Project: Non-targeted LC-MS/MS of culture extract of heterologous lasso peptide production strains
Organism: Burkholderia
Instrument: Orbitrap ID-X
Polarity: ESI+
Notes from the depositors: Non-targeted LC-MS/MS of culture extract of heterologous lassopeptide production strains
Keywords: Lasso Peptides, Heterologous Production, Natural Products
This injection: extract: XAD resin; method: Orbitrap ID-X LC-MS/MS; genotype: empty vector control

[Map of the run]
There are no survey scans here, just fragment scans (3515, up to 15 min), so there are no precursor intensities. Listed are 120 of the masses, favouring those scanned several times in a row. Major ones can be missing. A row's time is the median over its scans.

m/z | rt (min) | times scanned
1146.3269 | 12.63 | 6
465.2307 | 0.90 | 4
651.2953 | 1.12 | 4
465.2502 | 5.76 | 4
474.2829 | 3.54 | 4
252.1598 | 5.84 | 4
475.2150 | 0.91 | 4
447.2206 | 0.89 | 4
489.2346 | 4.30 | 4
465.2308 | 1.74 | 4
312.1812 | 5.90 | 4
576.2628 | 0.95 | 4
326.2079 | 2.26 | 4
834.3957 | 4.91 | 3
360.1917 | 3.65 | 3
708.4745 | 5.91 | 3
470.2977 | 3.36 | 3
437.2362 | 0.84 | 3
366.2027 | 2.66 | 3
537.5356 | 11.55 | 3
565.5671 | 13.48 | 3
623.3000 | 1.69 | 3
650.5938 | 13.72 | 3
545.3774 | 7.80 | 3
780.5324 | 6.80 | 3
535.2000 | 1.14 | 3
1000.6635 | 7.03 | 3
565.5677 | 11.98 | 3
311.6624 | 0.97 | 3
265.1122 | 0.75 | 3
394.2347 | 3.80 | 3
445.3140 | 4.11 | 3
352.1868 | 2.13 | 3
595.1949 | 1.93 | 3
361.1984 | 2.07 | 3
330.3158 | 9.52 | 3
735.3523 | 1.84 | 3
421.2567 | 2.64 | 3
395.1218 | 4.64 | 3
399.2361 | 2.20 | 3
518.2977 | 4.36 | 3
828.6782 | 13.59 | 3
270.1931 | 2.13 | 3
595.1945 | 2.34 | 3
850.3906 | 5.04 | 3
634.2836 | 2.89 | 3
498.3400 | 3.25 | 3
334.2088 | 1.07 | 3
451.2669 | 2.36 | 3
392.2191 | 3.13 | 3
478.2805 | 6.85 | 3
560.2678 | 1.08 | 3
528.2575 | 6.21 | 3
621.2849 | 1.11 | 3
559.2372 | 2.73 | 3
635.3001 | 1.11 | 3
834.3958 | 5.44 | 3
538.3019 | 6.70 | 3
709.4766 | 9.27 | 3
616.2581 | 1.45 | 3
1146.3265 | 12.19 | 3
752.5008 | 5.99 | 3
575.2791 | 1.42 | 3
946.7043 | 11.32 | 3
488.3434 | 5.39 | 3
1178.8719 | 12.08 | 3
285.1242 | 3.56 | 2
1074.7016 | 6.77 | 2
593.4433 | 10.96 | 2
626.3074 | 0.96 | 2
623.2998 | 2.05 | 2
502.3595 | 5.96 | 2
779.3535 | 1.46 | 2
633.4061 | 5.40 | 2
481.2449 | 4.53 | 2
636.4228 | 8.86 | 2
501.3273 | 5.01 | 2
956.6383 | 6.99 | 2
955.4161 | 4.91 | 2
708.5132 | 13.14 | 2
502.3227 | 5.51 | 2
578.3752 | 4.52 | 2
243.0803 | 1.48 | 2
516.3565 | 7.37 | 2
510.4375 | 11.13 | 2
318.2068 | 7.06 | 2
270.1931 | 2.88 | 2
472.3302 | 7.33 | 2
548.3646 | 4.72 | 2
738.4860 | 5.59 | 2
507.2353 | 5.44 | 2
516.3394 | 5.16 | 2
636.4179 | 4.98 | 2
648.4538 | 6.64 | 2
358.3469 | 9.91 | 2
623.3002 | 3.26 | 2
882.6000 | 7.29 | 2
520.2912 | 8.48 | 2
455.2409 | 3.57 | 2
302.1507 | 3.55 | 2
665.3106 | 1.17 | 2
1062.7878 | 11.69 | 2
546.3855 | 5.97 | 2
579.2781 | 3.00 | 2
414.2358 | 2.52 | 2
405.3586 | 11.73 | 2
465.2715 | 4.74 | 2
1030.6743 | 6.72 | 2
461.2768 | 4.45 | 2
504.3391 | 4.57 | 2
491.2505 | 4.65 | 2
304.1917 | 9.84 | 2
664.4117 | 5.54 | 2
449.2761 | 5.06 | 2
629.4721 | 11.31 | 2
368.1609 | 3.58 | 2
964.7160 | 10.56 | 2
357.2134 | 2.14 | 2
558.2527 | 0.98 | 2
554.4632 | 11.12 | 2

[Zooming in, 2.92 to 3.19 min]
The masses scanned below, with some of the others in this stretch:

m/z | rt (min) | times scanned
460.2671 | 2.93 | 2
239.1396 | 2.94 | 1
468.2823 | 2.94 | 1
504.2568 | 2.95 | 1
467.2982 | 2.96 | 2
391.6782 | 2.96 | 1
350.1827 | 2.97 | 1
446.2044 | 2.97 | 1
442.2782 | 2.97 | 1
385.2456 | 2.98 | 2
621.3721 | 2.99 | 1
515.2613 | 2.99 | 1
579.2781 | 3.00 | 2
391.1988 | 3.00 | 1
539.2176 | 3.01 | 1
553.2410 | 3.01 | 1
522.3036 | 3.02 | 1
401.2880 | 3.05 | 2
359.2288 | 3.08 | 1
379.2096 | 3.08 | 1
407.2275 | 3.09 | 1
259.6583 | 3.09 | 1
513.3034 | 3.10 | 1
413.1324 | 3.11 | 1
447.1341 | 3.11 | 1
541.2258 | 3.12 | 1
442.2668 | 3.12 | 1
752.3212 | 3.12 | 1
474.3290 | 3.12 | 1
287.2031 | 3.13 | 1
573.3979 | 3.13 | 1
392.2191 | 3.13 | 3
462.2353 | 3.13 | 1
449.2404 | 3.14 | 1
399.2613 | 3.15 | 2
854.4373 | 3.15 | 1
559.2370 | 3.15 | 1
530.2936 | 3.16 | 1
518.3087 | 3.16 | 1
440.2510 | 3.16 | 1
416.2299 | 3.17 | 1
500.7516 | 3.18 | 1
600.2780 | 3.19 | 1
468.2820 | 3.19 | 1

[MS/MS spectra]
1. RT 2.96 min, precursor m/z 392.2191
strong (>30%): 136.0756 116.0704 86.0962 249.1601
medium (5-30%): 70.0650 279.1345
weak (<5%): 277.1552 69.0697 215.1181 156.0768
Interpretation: Tentatively Tyr-Ile-Pro, CCC(C)C(NC(=O)C(N)Cc1ccc(O)cc1)C(=O)N1CCCC1C(=O)O or a related isomer (C20H29N3O5, [M+H]+).
Fragment ions:
  69.0697 = C5H9+
  70.0650 = C4H8N+
  86.0962 = C5H12N+
  116.0704 = C5H10NO2+
  136.0756 = C8H10NO+
  249.1601 = C14H21N2O2+
  277.1552 = C15H21N2O3+
  279.1345 = C14H19N2O4+
Possible structures for C20H29N3O5 [M+H]+ (probability):
  0.25 Tyr-Ile-Pro, CCC(C)C(NC(=O)C(N)Cc1ccc(O)cc1)C(=O)N1CCCC1C(=O)O
  0.05 Tyr-Leu-Pro, CC(C)CC(NC(=O)C(N)Cc1ccc(O)cc1)C(=O)N1CCCC1C(=O)O
  0.03 Leu-Tyr-Pro, CC(C)CC(N)C(=O)NC(Cc1ccc(O)cc1)C(=O)N1CCCC1C(=O)O
  0.03 Ile-Tyr-Pro, CCC(C)C(N)C(=O)NC(Cc1ccc(O)cc1)C(=O)N1CCCC1C(=O)O
  0.64 not listed

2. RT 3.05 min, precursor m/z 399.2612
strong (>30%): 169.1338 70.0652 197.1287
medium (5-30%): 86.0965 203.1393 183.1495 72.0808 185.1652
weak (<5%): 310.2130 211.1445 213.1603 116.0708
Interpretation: C19H35N4O5+; most likely C19H34N4O5 as [M+H]+. No structure assigned.
Fragment ions:
  70.0652 = C4H8N+
  72.0808 = C4H10N+
  86.0965 = C5H12N+
  169.1338 = C9H17N2O+
  183.1495 = C10H19N2O+
  185.1652 = C10H21N2O+
  197.1287 = C10H17N2O2+
  203.1393 = C9H19N2O3+
  211.1445 = C11H19N2O2+
  310.2130 = C16H28N3O3+ (C3H7NO2 lost)

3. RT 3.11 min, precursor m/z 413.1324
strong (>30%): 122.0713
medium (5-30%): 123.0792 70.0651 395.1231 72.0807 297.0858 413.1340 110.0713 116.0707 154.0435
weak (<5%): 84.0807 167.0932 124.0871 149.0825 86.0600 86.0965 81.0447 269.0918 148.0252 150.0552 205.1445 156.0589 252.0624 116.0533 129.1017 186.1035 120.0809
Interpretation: Tentative formulas, best first: C17H25N4O4S2+ 0.16. By mass alone: 122.0713 C6H8N3+, 116.0707 C5H10NO2+, 110.0713 C5H8N3+, 72.0807 C4H10N+, 70.0651 C4H8N+. Commonly read as 70.0651 (proline immonium), though other structures fit.

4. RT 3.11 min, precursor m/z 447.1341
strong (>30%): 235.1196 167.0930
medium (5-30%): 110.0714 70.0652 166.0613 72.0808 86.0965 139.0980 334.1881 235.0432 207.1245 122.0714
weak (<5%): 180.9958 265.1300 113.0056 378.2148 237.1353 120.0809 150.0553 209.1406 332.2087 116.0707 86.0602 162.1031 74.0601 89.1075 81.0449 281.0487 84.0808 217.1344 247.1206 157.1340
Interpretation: Tentative formulas, best first: C20H23N4O6S+ 0.61. The first would be C20H22N4O6S as [M+H]+. Assuming C20H23N4O6S+: assigned ions: 265.1300 C12H17N4O3+, 237.1353 C11H17N4O2+, 235.1196 C11H15N4O2+, 235.0432 C12H11O3S+, 207.1245 C10H15N4O+, 180.9958 C8H5O3S+, 167.0930 C7H11N4O+, 166.0613 C7H8N3O2+, 139.0980 C6H11N4+, 122.0714 C6H8N3+, 120.0809 C8H10N+, 113.0056 C5H5OS+, 110.0714 C5H8N3+, 86.0965 C5H12N+, 72.0808 C4H10N+, 70.0652 C4H8N+.

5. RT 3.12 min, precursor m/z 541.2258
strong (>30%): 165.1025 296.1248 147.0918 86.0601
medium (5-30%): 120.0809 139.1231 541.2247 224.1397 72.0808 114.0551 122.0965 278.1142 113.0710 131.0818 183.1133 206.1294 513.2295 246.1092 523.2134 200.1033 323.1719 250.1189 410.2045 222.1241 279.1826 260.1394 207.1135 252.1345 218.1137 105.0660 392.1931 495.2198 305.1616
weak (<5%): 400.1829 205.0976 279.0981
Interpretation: Tentative composition C23H37N6O5S2+. This ion alone may not settle the call.
Fragment ions:
  72.0808 = C4H10N+
  86.0601 = C4H8NO+
  105.0660 = C3H9N2O2+
  113.0710 = C5H9N2O+
  114.0551 = C5H8NO2+
  120.0809 = C8H10N+
  122.0965 = C8H12N+
  131.0818 = C5H11N2O2+
  139.1231 = C8H15N2+
  147.0918 = C9H11N2+
  165.1025 = C9H13N2O+
  183.1133 = C9H15N2O2+
  200.1033 = C8H14N3O3+
  205.0976 = C11H13N2O2+
  206.1294 = C11H16N3O+
  207.1135 = C11H15N2O2+
  218.1137 = C8H16N3O4+
  222.1241 = C11H16N3O2+
  224.1397 = C11H18N3O2+
  250.1189 = C12H16N3O3+
  252.1345 = C12H18N3O3+
  260.1394 = C14H18N3O2+
  278.1142 = C13H16N3O4+
  279.1826 = C14H23N4O2+
  400.1829 = C17H30N5O2S2+
  495.2198 = C22H35N6O3S2+ (CH2O2 lost)
  541.2247 = precursor

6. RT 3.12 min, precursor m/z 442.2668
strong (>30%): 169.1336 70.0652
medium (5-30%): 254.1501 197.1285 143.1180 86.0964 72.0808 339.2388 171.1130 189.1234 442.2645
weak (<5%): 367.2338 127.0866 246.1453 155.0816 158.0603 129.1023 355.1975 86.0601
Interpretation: C20H36N5O6+; most likely C20H35N5O6 as [M+H]+. No structure assigned. Class: Polypeptides.
Fragment ions:
  70.0652 = C4H8N+
  72.0808 = C4H10N+
  86.0964 = C5H12N+
  127.0866 = C6H11N2O+
  143.1180 = C7H15N2O+
  169.1336 = C9H17N2O+
  171.1130 = C8H15N2O2+
  189.1234 = C8H17N2O3+
  197.1285 = C10H17N2O2+
  254.1501 = C12H20N3O3+
  339.2388 = C17H31N4O3+
  367.2338 = C18H31N4O4+ (C2H5NO2 lost)
  442.2645 = precursor
Possible structures for C20H35N5O6 [M+H]+ (probability):
  0.09 CC(C)CC(NC(=O)CNC(=O)C(NC(=O)C1CCCN1)C(C)C)C(=O)NCC(=O)O (in silico)
  0.03 CCC(C)C(NC(=O)CNC(=O)C(NC(=O)C1CCCN1)C(C)C)C(=O)NCC(=O)O (in silico)
  0.88 not listed

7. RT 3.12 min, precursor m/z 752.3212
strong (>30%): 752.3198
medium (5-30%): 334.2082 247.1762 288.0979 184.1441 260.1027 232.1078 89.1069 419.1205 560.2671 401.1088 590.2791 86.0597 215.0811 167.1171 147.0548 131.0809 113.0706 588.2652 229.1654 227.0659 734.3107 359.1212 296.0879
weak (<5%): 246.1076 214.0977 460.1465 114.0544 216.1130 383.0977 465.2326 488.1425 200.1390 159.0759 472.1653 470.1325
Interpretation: Tentative formulas, best first: C30H50N5O17+ 0.15. Mass differences fit H2O to 734.3107. By mass alone: 113.0706 C5H9N2O+, 89.1069 C4H13N2+, 86.0597 C4H8NO+.

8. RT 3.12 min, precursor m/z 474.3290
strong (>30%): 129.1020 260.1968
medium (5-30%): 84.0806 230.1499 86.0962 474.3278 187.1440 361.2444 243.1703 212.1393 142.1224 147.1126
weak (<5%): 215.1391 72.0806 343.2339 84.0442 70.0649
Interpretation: C22H44N5O6+; most likely C22H43N5O6 as [M+H]+. No structure assigned.
Fragment ions:
  72.0806 = C4H10N+
  84.0806 = C5H10N+
  86.0962 = C5H12N+
  129.1020 = C6H13N2O+
  142.1224 = C8H16NO+
  147.1126 = C6H15N2O2+
  187.1440 = C9H19N2O2+
  212.1393 = C10H18N3O2+
  215.1391 = C10H19N2O3+
  230.1499 = C10H20N3O3+
  243.1703 = C12H23N2O3+
  260.1968 = C12H26N3O3+
  361.2444 = C16H33N4O5+
  474.3278 = precursor

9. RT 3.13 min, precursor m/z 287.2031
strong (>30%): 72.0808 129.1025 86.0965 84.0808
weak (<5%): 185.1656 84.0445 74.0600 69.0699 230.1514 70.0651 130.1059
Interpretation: By mass alone: 86.0965 C5H12N+, 84.0808 C5H10N+, 72.0808 C4H10N+. Commonly read as 86.0965 (leucine or isoleucine immonium), 84.0808 (lysine or pipecolate immonium), though other structures fit.

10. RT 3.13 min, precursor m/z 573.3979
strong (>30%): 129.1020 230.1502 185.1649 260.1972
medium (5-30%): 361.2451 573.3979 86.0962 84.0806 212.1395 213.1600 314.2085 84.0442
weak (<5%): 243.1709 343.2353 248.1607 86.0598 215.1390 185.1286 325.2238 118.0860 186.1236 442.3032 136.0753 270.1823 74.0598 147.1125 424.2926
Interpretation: C27H53N6O7+; most likely C27H52N6O7 as [M+H]+. No structure assigned.
Fragment ions:
  84.0442 = C4H6NO+
  84.0806 = C5H10N+
  86.0598 = C4H8NO+
  86.0962 = C5H12N+
  129.1020 = C6H13N2O+
  185.1649 = C10H21N2O+
  212.1395 = C10H18N3O2+
  213.1600 = C11H21N2O2+
  230.1502 = C10H20N3O3+
  243.1709 = C12H23N2O3+
  248.1607 = C10H22N3O4+
  260.1972 = C12H26N3O3+
  314.2085 = C15H28N3O4+
  361.2451 = C16H33N4O5+
  573.3979 = precursor

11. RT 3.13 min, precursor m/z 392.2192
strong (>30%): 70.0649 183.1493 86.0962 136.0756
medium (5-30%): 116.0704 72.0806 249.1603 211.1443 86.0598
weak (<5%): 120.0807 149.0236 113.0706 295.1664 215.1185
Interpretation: C20H30N3O5+; most likely C20H29N3O5 as [M+H]+. No structure assigned.
Fragment ions:
  70.0649 = C4H8N+
  72.0806 = C4H10N+
  86.0598 = C4H8NO+
  86.0962 = C5H12N+
  116.0704 = C5H10NO2+
  136.0756 = C8H10NO+
  183.1493 = C10H19N2O+
  211.1443 = C11H19N2O2+
  249.1603 = C14H21N2O2+
Possible structures for C20H29N3O5 [M+H]+ (probability):
  0.25 Pro-Ile-Tyr, CCC(C)C(NC(=O)C1CCCN1)C(=O)NC(Cc1ccc(O)cc1)C(=O)O
  0.06 Pro-Leu-Tyr, CC(C)CC(NC(=O)C1CCCN1)C(=O)NC(Cc1ccc(O)cc1)C(=O)O
  0.69 not listed

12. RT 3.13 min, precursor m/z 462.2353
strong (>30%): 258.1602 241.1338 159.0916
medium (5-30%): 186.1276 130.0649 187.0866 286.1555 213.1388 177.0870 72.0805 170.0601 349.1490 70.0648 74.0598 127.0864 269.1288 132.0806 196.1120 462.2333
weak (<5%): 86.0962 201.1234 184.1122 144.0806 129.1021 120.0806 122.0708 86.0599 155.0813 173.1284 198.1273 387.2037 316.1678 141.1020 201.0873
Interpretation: C22H32N5O6+; most likely C22H31N5O6 as [M+H]+. No structure assigned. Class: Polypeptides.
Fragment ions:
  70.0648 = C4H8N+
  72.0805 = C4H10N+
  74.0598 = C3H8NO+
  86.0962 = C5H12N+
  127.0864 = C6H11N2O+
  130.0649 = C9H8N+
  132.0806 = C9H10N+
  159.0916 = C10H11N2+
  170.0601 = C11H8NO+
  177.0870 = C6H13N2O4+
  186.1276 = C13H16N+
  187.0866 = C11H11N2O+
  196.1120 = C14H14N+
  201.1234 = C9H17N2O3+
  213.1388 = C14H17N2+
  241.1338 = C15H17N2O+
  258.1602 = C15H20N3O+
  269.1288 = C16H17N2O2+
  286.1555 = C16H20N3O2+
  462.2333 = precursor
Possible structures for C22H31N5O6 [M+H]+ (probability):
  0.21 CC(C)C(NC(=O)C(N)Cc1c[nH]c2ccccc12)C(=O)NC(C(=O)NCC(=O)O)C(C)O (in silico)
  0.79 not listed

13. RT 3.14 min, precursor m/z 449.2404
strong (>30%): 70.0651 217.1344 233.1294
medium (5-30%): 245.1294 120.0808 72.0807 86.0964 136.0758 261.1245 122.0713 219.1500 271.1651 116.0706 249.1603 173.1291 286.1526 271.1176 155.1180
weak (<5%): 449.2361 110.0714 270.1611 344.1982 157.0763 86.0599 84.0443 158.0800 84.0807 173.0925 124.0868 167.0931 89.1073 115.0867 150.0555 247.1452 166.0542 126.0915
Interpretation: C22H33N4O6+; most likely C22H32N4O6 as [M+H]+. No structure assigned.
Fragment ions:
  70.0651 = C4H8N+
  72.0807 = C4H10N+
  86.0964 = C5H12N+
  110.0714 = C5H8N3+
  116.0706 = C5H10NO2+
  120.0808 = C8H10N+
  122.0713 = C6H8N3+
  136.0758 = C8H10NO+
  155.1180 = C8H15N2O+
  157.0763 = C10H9N2+
  173.1291 = C8H17N2O2+
  217.1344 = C13H17N2O+
  219.1500 = C13H19N2O+
  233.1294 = C13H17N2O2+
  245.1294 = C14H17N2O2+
  249.1603 = C14H21N2O2+
  261.1245 = C14H17N2O3+
  270.1611 = C16H20N3O+
  271.1176 = C13H19O6+
  271.1651 = C13H23N2O4+
  449.2361 = precursor

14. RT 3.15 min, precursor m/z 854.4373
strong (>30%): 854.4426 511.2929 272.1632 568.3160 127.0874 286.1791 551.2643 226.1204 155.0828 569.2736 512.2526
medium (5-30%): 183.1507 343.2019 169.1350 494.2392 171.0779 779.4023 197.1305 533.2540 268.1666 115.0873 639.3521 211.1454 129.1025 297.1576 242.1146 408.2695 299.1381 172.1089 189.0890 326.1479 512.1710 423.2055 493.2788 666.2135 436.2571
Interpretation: Mass differences fit C2H5NO2 to 779.4023. By mass alone: 129.1025 C6H13N2O+.

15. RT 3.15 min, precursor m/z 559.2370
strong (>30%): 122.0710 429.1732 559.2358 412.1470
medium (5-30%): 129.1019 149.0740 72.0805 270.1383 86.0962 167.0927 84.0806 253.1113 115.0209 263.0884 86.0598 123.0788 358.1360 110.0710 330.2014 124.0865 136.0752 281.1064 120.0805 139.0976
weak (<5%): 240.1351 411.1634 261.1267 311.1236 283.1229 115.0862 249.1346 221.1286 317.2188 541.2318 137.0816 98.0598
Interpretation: C23H39N6O6S2+; most likely C23H38N6O6S2 as [M+H]+. No structure assigned.
Fragment ions:
  72.0805 = C4H10N+
  84.0806 = C5H10N+
  86.0598 = C4H8NO+
  86.0962 = C5H12N+
  110.0710 = C5H8N3+
  115.0209 = C5H7OS+
  115.0862 = C5H11N2O+
  120.0805 = C8H10N+
  122.0710 = C6H8N3+
  124.0865 = C6H10N3+
  129.1019 = C6H13N2O+
  136.0752 = C8H10NO+
  139.0976 = C6H11N4+
  149.0740 = C5H13N2OS+
  167.0927 = C7H11N4O+
  240.1351 = C11H18N3O3+
  270.1383 = C11H20N5OS+
  311.1236 = C14H19N2O6+
  412.1470 = C17H26N5O3S2+
  429.1732 = C17H29N6O3S2+
  559.2358 = precursor
Possible structures for C23H38N6O6S2 [M+H]+ (probability):
  0.10 CC(=C(CCO)SSCCNC(=O)CCNC(=O)C(O)C(C)(C)CO)N(C=O)Cc1cnc(C)nc1N (in silico)
  0.90 not listed

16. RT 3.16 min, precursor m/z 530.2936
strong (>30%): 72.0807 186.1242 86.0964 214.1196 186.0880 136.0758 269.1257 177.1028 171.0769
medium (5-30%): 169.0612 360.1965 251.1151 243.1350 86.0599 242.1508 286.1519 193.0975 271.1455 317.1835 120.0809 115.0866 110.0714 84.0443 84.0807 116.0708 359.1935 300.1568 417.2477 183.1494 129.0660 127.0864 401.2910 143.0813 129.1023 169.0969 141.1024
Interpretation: By mass alone: 171.0769 C7H11N2O3+, 169.0969 C8H13N2O2+, 169.0612 C7H9N2O3+, 143.0813 C6H11N2O2+, 141.1024 C7H13N2O+, 136.0758 C8H10NO+, 129.1023 C6H13N2O+, 129.0660 C5H9N2O2+, 127.0864 C6H11N2O+, 120.0809 C8H10N+, 116.0708 C5H10NO2+, 115.0866 C5H11N2O+, 110.0714 C5H8N3+, 86.0964 C5H12N+, 86.0599 C4H8NO+, 84.0807 C5H10N+, 84.0443 C4H6NO+, 72.0807 C4H10N+. Commonly read as 136.0758 (tyrosine immonium), 120.0809 (phenylalanine immonium), 110.0714 (histidine immonium), though other structures fit.

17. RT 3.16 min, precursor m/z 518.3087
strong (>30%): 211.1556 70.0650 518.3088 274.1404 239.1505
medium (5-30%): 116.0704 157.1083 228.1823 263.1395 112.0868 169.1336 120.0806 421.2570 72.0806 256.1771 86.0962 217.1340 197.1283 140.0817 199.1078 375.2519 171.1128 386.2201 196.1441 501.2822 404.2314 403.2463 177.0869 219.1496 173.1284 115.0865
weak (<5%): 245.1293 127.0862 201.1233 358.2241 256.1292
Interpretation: Tentative composition C25H40N7O5+.
Fragment ions:
  70.0650 = C4H8N+
  72.0806 = C4H10N+
  86.0962 = C5H12N+
  112.0868 = C5H10N3+
  115.0865 = C5H11N2O+
  116.0704 = C5H10NO2+
  120.0806 = C8H10N+
  127.0862 = C6H11N2O+
  140.0817 = C6H10N3O+
  157.1083 = C6H13N4O+
  169.1336 = C9H17N2O+
  171.1128 = C8H15N2O2+
  173.1284 = C8H17N2O2+
  177.0869 = C6H13N2O4+
  196.1441 = C10H18N3O+
  197.1283 = C10H17N2O2+
  199.1078 = C9H15N2O3+
  201.1233 = C9H17N2O3+
  211.1556 = C10H19N4O+
  217.1340 = C13H17N2O+
  219.1496 = C13H19N2O+
  228.1823 = C10H22N5O+
  239.1505 = C11H19N4O2+
  245.1293 = C14H17N2O2+
  256.1771 = C11H22N5O2+
  263.1395 = C14H19N2O3+
  358.2241 = C19H28N5O2+
  403.2463 = C20H31N6O3+
  421.2570 = C20H33N6O4+ (C5H7NO lost)
  501.2822 = C25H37N6O5+ (NH3 lost)
  518.3088 = precursor

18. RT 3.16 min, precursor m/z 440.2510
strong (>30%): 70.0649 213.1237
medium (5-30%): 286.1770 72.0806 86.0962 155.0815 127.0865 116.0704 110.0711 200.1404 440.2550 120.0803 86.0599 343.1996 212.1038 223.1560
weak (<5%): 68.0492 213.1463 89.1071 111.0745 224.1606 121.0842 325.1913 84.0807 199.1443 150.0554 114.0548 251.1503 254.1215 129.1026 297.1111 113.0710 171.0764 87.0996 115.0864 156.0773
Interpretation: C20H34N5O6+; most likely C20H33N5O6 as [M+H]+. No structure assigned.
Fragment ions:
  68.0492 = C4H6N+
  70.0649 = C4H8N+
  72.0806 = C4H10N+
  86.0599 = C4H8NO+
  86.0962 = C5H12N+
  89.1071 = C4H13N2+
  110.0711 = C5H8N3+
  116.0704 = C5H10NO2+
  120.0803 = C8H10N+
  127.0865 = C6H11N2O+
  155.0815 = C7H11N2O2+
  212.1038 = C9H14N3O3+
  213.1237 = C10H17N2O3+
  223.1560 = C11H19N4O+
  286.1770 = C13H24N3O4+
  440.2550 = precursor
Possible structures for C20H33N5O6 [M+H]+ (probability):
  0.15 CCC(C)C(NC(=O)C(N)CC(N)=O)C(=O)N1CCCC1C(=O)N1CCCC1C(=O)O (in silico)
  0.85 not listed

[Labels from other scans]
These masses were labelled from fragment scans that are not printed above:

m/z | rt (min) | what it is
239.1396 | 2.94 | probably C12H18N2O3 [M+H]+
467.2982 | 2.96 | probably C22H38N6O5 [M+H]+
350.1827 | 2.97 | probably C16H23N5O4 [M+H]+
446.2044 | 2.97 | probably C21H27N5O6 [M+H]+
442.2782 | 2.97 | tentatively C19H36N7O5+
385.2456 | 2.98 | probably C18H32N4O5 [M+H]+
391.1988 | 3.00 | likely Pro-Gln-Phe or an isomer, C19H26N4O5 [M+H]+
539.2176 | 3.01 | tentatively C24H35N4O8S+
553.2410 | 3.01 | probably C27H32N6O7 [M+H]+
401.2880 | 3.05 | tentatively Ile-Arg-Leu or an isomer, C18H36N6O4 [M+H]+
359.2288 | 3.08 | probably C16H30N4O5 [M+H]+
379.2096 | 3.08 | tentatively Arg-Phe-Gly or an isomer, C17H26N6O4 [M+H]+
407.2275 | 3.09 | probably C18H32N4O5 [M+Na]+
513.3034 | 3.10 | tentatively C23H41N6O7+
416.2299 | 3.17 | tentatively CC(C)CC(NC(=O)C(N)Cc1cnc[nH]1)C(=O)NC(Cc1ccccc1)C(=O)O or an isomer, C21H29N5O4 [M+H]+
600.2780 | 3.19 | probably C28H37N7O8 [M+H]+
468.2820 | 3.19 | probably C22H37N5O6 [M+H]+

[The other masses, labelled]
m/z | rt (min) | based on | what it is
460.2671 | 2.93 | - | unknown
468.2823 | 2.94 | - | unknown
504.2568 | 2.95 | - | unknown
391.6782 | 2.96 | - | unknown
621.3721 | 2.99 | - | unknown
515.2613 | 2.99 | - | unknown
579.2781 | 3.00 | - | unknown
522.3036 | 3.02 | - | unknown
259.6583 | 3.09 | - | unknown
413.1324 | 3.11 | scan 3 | unknown
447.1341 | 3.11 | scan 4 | unknown
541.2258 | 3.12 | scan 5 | tentatively C23H37N6O5S2+
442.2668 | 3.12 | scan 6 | probably C20H35N5O6 [M+H]+
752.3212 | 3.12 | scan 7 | unknown
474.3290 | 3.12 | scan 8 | probably C22H43N5O6 [M+H]+
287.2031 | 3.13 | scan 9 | unknown
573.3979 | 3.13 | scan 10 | probably C27H52N6O7 [M+H]+
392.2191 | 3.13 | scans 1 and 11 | tentatively Tyr-Ile-Pro or an isomer, C20H29N3O5 [M+H]+
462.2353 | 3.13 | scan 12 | probably C22H31N5O6 [M+H]+
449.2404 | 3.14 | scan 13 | probably C22H32N4O6 [M+H]+
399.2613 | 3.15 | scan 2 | probably C19H34N4O5 [M+H]+
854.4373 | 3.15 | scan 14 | unknown
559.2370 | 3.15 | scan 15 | probably C23H38N6O6S2 [M+H]+
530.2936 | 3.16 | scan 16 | unknown
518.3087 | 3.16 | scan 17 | tentatively C25H40N7O5+
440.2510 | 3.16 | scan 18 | probably C20H33N5O6 [M+H]+
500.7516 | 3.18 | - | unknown